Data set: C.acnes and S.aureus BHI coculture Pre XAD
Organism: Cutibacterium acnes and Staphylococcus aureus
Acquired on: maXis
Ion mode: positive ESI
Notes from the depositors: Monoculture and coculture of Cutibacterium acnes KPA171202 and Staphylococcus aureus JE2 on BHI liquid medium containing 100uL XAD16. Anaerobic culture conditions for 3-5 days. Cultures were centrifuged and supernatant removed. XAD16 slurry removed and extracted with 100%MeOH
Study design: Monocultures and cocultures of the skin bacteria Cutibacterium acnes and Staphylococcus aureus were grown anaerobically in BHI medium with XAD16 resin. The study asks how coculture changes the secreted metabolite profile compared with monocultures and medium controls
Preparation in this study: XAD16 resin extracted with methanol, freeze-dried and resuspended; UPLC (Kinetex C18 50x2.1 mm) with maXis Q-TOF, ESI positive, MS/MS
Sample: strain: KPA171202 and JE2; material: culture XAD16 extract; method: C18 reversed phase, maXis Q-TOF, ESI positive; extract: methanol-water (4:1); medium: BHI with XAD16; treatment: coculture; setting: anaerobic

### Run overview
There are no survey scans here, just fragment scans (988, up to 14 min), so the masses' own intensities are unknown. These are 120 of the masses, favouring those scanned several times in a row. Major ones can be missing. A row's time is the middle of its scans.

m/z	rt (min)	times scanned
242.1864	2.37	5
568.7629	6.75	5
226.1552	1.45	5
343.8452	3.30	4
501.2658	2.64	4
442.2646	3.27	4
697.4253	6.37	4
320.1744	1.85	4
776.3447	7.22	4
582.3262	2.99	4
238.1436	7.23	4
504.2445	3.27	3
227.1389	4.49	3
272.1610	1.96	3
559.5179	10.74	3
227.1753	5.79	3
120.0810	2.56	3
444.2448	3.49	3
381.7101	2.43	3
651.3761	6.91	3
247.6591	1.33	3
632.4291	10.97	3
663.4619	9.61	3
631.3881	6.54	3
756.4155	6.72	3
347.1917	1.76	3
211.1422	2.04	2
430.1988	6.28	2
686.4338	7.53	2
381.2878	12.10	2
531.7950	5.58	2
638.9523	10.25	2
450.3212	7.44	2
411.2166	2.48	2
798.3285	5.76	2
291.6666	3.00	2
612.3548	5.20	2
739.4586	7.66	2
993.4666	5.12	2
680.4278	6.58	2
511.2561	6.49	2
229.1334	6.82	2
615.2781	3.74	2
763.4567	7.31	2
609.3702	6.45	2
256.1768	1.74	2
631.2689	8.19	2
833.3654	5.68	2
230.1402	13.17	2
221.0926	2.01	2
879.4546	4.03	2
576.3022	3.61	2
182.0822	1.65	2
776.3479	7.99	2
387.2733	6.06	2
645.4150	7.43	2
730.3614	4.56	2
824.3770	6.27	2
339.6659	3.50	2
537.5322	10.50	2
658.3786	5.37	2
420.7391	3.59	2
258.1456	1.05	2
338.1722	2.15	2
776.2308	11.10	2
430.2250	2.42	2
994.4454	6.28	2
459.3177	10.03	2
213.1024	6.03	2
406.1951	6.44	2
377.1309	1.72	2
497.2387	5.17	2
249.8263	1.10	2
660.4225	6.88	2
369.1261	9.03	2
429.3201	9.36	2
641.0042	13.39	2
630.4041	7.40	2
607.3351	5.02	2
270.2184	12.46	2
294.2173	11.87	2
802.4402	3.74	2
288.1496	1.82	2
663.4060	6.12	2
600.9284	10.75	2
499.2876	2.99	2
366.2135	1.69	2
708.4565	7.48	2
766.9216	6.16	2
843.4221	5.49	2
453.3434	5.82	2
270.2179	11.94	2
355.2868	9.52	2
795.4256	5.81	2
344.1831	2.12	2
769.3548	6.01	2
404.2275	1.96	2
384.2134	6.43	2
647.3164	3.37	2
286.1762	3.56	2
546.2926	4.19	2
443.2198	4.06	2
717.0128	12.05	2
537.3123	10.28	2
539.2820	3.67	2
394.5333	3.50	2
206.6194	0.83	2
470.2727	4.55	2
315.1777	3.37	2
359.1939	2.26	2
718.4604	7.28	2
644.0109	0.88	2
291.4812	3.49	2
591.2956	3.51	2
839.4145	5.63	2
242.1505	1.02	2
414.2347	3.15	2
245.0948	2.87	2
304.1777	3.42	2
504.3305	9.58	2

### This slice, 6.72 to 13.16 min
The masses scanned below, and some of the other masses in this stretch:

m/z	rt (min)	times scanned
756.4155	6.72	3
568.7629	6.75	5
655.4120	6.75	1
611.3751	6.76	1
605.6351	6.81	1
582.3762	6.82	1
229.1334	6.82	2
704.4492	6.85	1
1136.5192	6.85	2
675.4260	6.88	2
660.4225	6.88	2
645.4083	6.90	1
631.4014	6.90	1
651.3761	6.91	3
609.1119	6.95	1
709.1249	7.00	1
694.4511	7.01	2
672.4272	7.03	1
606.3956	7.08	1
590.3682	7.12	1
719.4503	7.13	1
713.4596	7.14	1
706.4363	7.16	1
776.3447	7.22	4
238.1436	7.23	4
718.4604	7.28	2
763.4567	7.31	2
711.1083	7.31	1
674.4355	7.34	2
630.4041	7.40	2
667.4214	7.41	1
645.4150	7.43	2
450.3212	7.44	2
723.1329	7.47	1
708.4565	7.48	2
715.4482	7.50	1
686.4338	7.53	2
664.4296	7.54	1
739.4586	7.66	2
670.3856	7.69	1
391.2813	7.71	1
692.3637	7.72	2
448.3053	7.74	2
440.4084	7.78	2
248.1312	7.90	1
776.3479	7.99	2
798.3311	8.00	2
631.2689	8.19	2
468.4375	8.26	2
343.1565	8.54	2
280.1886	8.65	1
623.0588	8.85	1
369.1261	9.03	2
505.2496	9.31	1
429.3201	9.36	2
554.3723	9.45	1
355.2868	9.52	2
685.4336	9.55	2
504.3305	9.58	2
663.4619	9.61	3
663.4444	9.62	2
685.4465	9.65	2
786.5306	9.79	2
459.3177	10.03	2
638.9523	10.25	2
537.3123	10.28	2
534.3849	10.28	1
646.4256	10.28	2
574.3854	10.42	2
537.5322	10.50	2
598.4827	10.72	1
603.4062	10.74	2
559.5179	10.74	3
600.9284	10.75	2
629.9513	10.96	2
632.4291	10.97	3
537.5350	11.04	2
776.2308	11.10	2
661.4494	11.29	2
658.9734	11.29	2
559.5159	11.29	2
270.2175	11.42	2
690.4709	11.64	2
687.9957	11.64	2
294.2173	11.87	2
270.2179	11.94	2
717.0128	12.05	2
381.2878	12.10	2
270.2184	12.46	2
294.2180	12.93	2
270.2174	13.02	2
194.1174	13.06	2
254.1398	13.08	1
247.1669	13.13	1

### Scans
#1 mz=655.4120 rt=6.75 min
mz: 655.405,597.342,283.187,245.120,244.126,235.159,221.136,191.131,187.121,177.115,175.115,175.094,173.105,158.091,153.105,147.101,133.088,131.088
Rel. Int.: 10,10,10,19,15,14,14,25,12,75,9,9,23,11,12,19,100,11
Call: Formula: undetermined. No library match.

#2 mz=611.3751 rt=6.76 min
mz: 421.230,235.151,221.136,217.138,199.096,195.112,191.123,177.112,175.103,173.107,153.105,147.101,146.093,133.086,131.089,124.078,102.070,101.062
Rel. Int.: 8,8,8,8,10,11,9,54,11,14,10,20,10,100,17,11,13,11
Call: Fragments with one fitting formula: 173.107 C11H13N2+, 133.086 C6H13O3+. Possible markers: 133.086 (polyethylene glycol unit). Formula: undetermined. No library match.

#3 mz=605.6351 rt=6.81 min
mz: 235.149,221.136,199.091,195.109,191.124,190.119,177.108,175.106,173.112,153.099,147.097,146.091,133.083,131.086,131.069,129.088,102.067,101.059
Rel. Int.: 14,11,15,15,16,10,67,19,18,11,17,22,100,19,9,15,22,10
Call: Fragments with one fitting formula: 131.086 C10H11+. Formula: undetermined. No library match.

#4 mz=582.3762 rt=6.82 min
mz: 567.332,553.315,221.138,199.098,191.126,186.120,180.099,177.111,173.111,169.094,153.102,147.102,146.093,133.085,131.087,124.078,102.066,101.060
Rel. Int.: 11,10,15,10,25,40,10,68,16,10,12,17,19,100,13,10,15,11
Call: Fragments with one fitting formula: 153.102 C8H13N2O+, 147.102 C7H15O3+, 101.060 C5H9O2+. Formula: undetermined. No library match.

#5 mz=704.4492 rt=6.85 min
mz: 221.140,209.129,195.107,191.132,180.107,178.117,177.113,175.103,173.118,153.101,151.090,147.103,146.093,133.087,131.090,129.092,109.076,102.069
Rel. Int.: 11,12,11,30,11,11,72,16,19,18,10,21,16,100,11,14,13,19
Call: Fragments with one fitting formula: 173.118 C9H17O3+, 129.092 C7H13O2+, 109.076 C6H9N2+. Formula: undetermined. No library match.

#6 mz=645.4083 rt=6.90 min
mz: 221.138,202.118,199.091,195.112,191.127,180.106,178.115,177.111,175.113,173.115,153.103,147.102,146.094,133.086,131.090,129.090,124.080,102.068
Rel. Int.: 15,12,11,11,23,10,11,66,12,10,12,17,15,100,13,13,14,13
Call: Fragments with one fitting formula: 153.103 C8H13N2O+, 147.102 C7H15O3+. Formula: undetermined. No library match.

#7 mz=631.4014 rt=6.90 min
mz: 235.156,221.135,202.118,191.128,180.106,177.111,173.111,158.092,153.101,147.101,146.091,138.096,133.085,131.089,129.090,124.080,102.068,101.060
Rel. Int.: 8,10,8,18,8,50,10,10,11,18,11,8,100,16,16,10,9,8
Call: Fragments with one fitting formula: 158.092 C6H12N3O2+, 101.060 C5H9O2+. Formula: undetermined. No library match.

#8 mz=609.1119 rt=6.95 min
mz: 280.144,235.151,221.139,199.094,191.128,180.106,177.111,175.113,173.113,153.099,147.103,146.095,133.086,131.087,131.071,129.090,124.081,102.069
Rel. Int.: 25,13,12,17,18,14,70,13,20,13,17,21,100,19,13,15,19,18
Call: Fragments with one fitting formula: 133.086 C6H13O3+, 131.071 C6H11O3+. Possible markers: 133.086 (polyethylene glycol unit). Formula: undetermined. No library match.

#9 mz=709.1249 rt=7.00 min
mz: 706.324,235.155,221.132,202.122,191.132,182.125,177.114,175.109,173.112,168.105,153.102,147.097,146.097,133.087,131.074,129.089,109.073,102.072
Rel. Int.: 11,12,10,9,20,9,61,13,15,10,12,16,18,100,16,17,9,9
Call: Fragments with one fitting formula: 146.097 C10H12N+, 133.087 C6H13O3+. Possible markers: 133.087 (polyethylene glycol unit). Formula: undetermined. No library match.

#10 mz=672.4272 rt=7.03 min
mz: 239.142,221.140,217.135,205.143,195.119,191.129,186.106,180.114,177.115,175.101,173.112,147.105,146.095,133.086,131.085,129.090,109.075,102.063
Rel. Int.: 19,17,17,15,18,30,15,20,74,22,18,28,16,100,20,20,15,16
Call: Fragments with one fitting formula: 133.086 C6H13O3+, 131.085 C10H11+. Possible markers: 133.086 (polyethylene glycol unit). Formula: undetermined. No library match.

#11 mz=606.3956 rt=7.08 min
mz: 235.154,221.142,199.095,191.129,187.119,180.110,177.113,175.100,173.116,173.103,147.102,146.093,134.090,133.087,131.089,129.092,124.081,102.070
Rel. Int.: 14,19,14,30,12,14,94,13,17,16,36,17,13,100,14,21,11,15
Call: Fragments with one fitting formula: 173.103 C6H13N4O2+, 147.102 C7H15O3+. Formula: undetermined. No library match.

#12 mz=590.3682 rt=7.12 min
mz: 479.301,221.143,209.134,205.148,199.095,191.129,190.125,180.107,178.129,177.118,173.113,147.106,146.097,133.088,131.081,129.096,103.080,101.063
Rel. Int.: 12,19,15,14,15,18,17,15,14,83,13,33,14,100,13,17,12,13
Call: Fragments with one fitting formula: 146.097 C10H12N+, 131.081 C5H11N2O2+. Formula: undetermined. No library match.

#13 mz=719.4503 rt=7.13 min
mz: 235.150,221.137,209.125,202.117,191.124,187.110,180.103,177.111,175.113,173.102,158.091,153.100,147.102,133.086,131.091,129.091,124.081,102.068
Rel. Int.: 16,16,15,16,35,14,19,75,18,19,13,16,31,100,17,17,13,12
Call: Fragments with one fitting formula: 147.102 C7H15O3+, 133.086 C6H13O3+, 129.091 C7H13O2+. Possible markers: 133.086 (polyethylene glycol unit). Formula: undetermined. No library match.

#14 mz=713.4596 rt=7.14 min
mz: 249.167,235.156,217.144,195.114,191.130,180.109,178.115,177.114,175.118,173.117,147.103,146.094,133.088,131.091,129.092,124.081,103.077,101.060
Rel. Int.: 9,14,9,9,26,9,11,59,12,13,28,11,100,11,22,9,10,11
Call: Fragments with one fitting formula: 101.060 C5H9O2+. Formula: undetermined. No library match.

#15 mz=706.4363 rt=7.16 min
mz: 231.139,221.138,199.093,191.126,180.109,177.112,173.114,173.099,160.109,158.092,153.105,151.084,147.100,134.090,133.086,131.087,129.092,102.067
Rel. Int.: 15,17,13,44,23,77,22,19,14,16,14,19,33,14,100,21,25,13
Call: Fragments with one fitting formula: 158.092 C6H12N3O2+, 133.086 C6H13O3+. Possible markers: 133.086 (polyethylene glycol unit). Formula: undetermined. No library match.

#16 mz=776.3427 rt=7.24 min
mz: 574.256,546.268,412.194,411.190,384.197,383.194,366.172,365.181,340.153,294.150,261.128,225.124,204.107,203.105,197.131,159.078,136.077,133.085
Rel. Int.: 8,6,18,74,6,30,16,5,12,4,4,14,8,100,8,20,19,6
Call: Likely formula C35H49N7O13 ([M+H]+, ion C35H50N7O13+).
Possible structures for C35H49N7O13 [M+H]+ (probability): CC(C)CC(NC(=O)C1CCC(=O)N1)C(=O)NC(CC(=O)O)C(=O)NC(C)C(=O)NC(Cc1ccc(O)cc1)C(=O)N1CCCC1C(=O)NC(CO)C(=O)O (in silico) 0.10; other 0.90
Assigned peaks: m/z 574.256 C32H36N3O7+; m/z 411.190 C23H27N2O5+; m/z 294.150 C19H20NO2+; m/z 261.128 C19H17O+; m/z 225.124 C11H17N2O3+; m/z 203.105 C11H13N3O+•; m/z 159.078 C9H9N3+•

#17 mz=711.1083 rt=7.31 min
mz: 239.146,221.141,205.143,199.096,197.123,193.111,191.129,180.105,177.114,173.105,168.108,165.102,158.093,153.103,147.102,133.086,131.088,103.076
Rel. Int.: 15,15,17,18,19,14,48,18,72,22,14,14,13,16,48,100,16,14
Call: Fragments with one fitting formula: 153.103 C8H13N2O+, 147.102 C7H15O3+, 133.086 C6H13O3+. Possible markers: 133.086 (polyethylene glycol unit). Formula: undetermined. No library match.

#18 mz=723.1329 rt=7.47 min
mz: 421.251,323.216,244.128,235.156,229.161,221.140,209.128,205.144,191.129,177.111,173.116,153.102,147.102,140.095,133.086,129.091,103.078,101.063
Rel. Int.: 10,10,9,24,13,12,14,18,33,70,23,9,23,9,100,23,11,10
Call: Fragments with one fitting formula: 153.102 C8H13N2O+, 147.102 C7H15O3+, 133.086 C6H13O3+, 129.091 C7H13O2+. Possible markers: 133.086 (polyethylene glycol unit). Formula: undetermined. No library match.

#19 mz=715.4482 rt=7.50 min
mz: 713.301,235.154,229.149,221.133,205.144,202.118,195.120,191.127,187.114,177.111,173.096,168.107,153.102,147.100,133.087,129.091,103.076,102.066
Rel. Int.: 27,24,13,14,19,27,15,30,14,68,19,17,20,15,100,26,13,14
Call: Fragments with one fitting formula: 153.102 C8H13N2O+, 102.066 C3H8N3O+. Formula: undetermined. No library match.

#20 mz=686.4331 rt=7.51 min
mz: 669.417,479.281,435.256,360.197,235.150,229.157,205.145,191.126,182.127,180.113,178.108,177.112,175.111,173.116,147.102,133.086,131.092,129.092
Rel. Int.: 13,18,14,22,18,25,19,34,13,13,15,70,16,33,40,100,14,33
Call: Fragments with one fitting formula: 133.086 C6H13O3+. Possible markers: 133.086 (polyethylene glycol unit). Formula: undetermined. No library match.

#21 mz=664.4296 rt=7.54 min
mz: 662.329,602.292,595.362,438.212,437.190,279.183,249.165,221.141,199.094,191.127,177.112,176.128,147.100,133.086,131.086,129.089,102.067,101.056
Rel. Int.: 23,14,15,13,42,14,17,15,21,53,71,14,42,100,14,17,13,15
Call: Fragments with one fitting formula: 133.086 C6H13O3+, 131.086 C10H11+. Possible markers: 133.086 (polyethylene glycol unit). Formula: undetermined. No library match.

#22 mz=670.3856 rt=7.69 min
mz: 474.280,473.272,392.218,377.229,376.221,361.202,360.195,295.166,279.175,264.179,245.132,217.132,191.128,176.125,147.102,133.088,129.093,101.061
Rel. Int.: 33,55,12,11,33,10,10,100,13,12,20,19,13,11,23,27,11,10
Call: Likely formula C35H51N5O8 ([M+H]+, ion C35H52N5O8+).
Assigned peaks: m/z 392.218 C20H30N3O5+; m/z 377.229 C17H33N2O7+; m/z 360.195 C24H26NO2+; m/z 295.166 C15H23N2O4+; m/z 279.175 C20H23O+; m/z 245.132 C19H17+; m/z 217.132 C11H15N5+•; m/z 147.102 C7H15O3+

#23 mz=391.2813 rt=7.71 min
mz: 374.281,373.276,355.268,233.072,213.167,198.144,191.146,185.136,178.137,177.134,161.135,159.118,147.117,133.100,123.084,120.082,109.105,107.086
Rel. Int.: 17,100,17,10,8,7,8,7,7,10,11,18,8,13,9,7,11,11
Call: Tentative composition C22H40NaO4+.

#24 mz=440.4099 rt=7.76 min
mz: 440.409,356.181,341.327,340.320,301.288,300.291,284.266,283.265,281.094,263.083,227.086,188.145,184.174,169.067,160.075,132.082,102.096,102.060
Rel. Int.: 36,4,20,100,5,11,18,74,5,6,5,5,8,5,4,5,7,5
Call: Likely formula C27H53NO3 ([M+H]+, ion C27H54NO3+). A better scan would help confirm this.
Possible structures for C27H53NO3 [M+H]+ (probability): CCCCCCCCCCCCCCCC(=O)OCCN1C(C)(C)CC(O)CC1(C)C (in silico) 0.18; other 0.82
Assigned peaks: m/z 440.409 C27H54NO3+ (precursor); m/z 340.320 C21H42NO2+ loss of C6H12O; m/z 300.291 C18H38NO2+ loss of C9H16O

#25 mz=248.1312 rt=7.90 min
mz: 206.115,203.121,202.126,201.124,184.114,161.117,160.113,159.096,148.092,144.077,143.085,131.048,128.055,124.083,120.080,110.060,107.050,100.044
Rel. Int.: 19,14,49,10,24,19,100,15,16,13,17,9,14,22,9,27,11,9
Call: Tentative composition C11H22NO3S+.
Assigned peaks: m/z 202.126 C10H20NOS+ loss of CH2O2; m/z 160.113 C11H14N+; m/z 143.085 C11H11+; m/z 131.048 C9H7O+; m/z 110.060 C6H8NO+; m/z 107.050 C7H7O+

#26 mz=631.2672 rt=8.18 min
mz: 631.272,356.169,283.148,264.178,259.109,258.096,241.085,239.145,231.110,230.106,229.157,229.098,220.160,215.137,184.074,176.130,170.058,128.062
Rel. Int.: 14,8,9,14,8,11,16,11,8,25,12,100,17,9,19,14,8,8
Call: Formula: undetermined. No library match.

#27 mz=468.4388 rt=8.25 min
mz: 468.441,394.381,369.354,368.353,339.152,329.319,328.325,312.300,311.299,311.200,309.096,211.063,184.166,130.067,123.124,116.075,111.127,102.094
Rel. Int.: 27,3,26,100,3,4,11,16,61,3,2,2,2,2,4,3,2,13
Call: Composition C29H58NO3+; not identified further. A better scan would help confirm this.

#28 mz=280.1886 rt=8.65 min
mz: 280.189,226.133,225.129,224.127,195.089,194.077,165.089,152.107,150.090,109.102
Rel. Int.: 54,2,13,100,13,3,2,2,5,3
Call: Likely formula C16H25NO3 ([M+H]+, ion C16H26NO3+).
Assigned peaks: m/z 280.189 C16H26NO3+ (precursor); m/z 224.127 C12H18NO3+ loss of C4H8; m/z 195.089 C10H13NO3+•

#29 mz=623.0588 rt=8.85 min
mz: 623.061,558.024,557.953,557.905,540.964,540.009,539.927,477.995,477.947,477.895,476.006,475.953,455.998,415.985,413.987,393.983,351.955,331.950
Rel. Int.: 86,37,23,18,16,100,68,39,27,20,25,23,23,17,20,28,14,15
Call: Reads as inorganic or metal-containing ion.

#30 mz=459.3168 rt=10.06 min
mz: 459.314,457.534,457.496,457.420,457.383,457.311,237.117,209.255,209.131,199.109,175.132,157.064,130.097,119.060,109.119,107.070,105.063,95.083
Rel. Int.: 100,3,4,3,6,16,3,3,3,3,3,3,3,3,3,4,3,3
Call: Fragments with one fitting formula: 130.097 C5H12N3O+, 119.060 C7H7N2+, 107.070 C4H11O3+. Formula: undetermined. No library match.

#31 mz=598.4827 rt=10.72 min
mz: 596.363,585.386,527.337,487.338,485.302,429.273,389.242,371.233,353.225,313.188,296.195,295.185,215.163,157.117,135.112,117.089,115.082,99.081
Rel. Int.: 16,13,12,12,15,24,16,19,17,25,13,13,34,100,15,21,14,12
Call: Tentative composition C38H64NO4+. Much of the strong signal is not assigned to this ion.

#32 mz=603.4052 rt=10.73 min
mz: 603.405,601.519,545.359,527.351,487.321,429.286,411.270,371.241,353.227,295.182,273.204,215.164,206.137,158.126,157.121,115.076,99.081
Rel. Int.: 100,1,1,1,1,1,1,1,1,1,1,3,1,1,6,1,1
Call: Tentative composition C30H60NaO10+. Another ion of the same compound would help confirm this.

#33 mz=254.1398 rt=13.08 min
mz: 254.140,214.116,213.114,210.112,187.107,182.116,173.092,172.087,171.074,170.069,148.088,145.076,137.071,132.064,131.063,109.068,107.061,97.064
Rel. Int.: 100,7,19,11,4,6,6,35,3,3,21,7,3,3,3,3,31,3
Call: Composition C14H16N5+; not identified further.
Assigned peaks: m/z 254.140 C14H16N5+ (precursor); m/z 213.114 C12H13N4+ loss of C2H3N; m/z 172.087 C10H10N3+ loss of C4H6N2; m/z 148.088 C8H10N3+ loss of C6H6N2; m/z 145.076 C9H9N2+ loss of C5H7N3; m/z 107.061 C6H7N2+ loss of C8H9N3

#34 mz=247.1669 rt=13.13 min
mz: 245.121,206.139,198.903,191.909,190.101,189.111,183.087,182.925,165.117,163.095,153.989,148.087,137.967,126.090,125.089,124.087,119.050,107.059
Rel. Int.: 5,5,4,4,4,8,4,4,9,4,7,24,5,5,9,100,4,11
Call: Composition C12H19N6+; not identified further. Another ion of the same compound would help confirm this.
Assigned peaks: m/z 206.139 C10H16N5+ loss of C2H3N; m/z 148.087 C8H10N3+ loss of C4H9N3; m/z 124.087 C6H10N3+ loss of C6H9N3; m/z 107.059 C6H7N2+ loss of C6H12N4

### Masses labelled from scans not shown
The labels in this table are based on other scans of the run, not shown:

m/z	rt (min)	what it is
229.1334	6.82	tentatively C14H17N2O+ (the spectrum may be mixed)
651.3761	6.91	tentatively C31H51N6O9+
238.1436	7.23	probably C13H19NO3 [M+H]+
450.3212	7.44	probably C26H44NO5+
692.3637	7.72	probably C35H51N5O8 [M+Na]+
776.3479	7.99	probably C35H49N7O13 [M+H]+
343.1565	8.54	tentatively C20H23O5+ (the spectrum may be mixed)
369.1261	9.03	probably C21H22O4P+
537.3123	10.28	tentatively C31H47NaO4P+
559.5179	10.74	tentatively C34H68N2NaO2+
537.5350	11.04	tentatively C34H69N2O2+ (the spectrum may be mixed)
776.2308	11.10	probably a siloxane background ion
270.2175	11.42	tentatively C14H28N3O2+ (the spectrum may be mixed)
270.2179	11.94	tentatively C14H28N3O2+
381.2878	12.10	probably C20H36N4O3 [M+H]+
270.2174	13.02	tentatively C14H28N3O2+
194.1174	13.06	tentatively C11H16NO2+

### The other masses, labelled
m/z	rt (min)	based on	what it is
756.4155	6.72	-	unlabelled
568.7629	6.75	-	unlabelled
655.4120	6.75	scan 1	unlabelled
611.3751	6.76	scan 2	unlabelled
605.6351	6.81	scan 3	unlabelled
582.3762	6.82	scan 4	unlabelled
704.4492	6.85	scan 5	unlabelled
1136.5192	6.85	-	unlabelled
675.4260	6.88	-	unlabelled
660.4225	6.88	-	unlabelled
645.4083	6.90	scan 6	unlabelled
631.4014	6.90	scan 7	unlabelled
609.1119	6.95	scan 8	unlabelled
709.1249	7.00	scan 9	unlabelled
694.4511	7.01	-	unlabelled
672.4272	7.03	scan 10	unlabelled
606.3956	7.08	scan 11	unlabelled
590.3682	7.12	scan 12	unlabelled
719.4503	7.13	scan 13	unlabelled
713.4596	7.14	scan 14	unlabelled
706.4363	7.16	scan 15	unlabelled
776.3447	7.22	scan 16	probably C35H49N7O13 [M+H]+
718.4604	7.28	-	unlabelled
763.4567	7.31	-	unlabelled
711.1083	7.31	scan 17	unlabelled
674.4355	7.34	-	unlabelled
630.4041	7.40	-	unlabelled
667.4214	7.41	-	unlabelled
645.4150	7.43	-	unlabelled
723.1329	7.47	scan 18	unlabelled
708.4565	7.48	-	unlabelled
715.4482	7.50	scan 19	unlabelled
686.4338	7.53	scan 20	unlabelled
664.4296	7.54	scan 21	unlabelled
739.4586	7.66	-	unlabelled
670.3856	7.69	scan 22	probably C35H51N5O8 [M+H]+
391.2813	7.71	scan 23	tentatively C22H40NaO4+
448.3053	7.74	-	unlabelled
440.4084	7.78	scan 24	probably C27H53NO3 [M+H]+
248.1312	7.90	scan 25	tentatively C11H22NO3S+
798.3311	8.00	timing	probably [M+Na]+ of the molecule that gives 776.3479 (C35H49N7O13)
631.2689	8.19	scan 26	unlabelled
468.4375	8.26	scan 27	probably C29H58NO3+
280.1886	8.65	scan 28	probably C16H25NO3 [M+H]+
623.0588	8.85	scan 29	probably an inorganic or metal-containing ion
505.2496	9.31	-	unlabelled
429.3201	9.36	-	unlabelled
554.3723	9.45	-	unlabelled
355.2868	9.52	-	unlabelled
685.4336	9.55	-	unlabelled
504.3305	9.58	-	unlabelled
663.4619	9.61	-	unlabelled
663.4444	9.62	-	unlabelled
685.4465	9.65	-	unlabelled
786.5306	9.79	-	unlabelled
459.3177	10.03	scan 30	unlabelled
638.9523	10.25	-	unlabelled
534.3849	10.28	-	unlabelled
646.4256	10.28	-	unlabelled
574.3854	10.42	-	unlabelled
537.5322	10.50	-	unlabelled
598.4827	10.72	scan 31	tentatively C38H64NO4+ (the spectrum may be mixed)
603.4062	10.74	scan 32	tentatively C30H60NaO10+
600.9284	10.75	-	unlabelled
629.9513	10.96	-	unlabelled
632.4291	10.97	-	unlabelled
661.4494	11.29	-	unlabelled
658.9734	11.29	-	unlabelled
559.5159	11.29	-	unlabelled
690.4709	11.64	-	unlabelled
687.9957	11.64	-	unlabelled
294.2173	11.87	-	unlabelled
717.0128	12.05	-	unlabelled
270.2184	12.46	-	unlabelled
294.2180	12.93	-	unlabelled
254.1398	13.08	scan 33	C14H16N5+
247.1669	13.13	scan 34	probably C12H19N6+

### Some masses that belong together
- At 7.99 min, 2 masses probably come from one molecule, C35H49N7O13: 776.3479 [M+H]+ and 798.3311 [M+Na]+.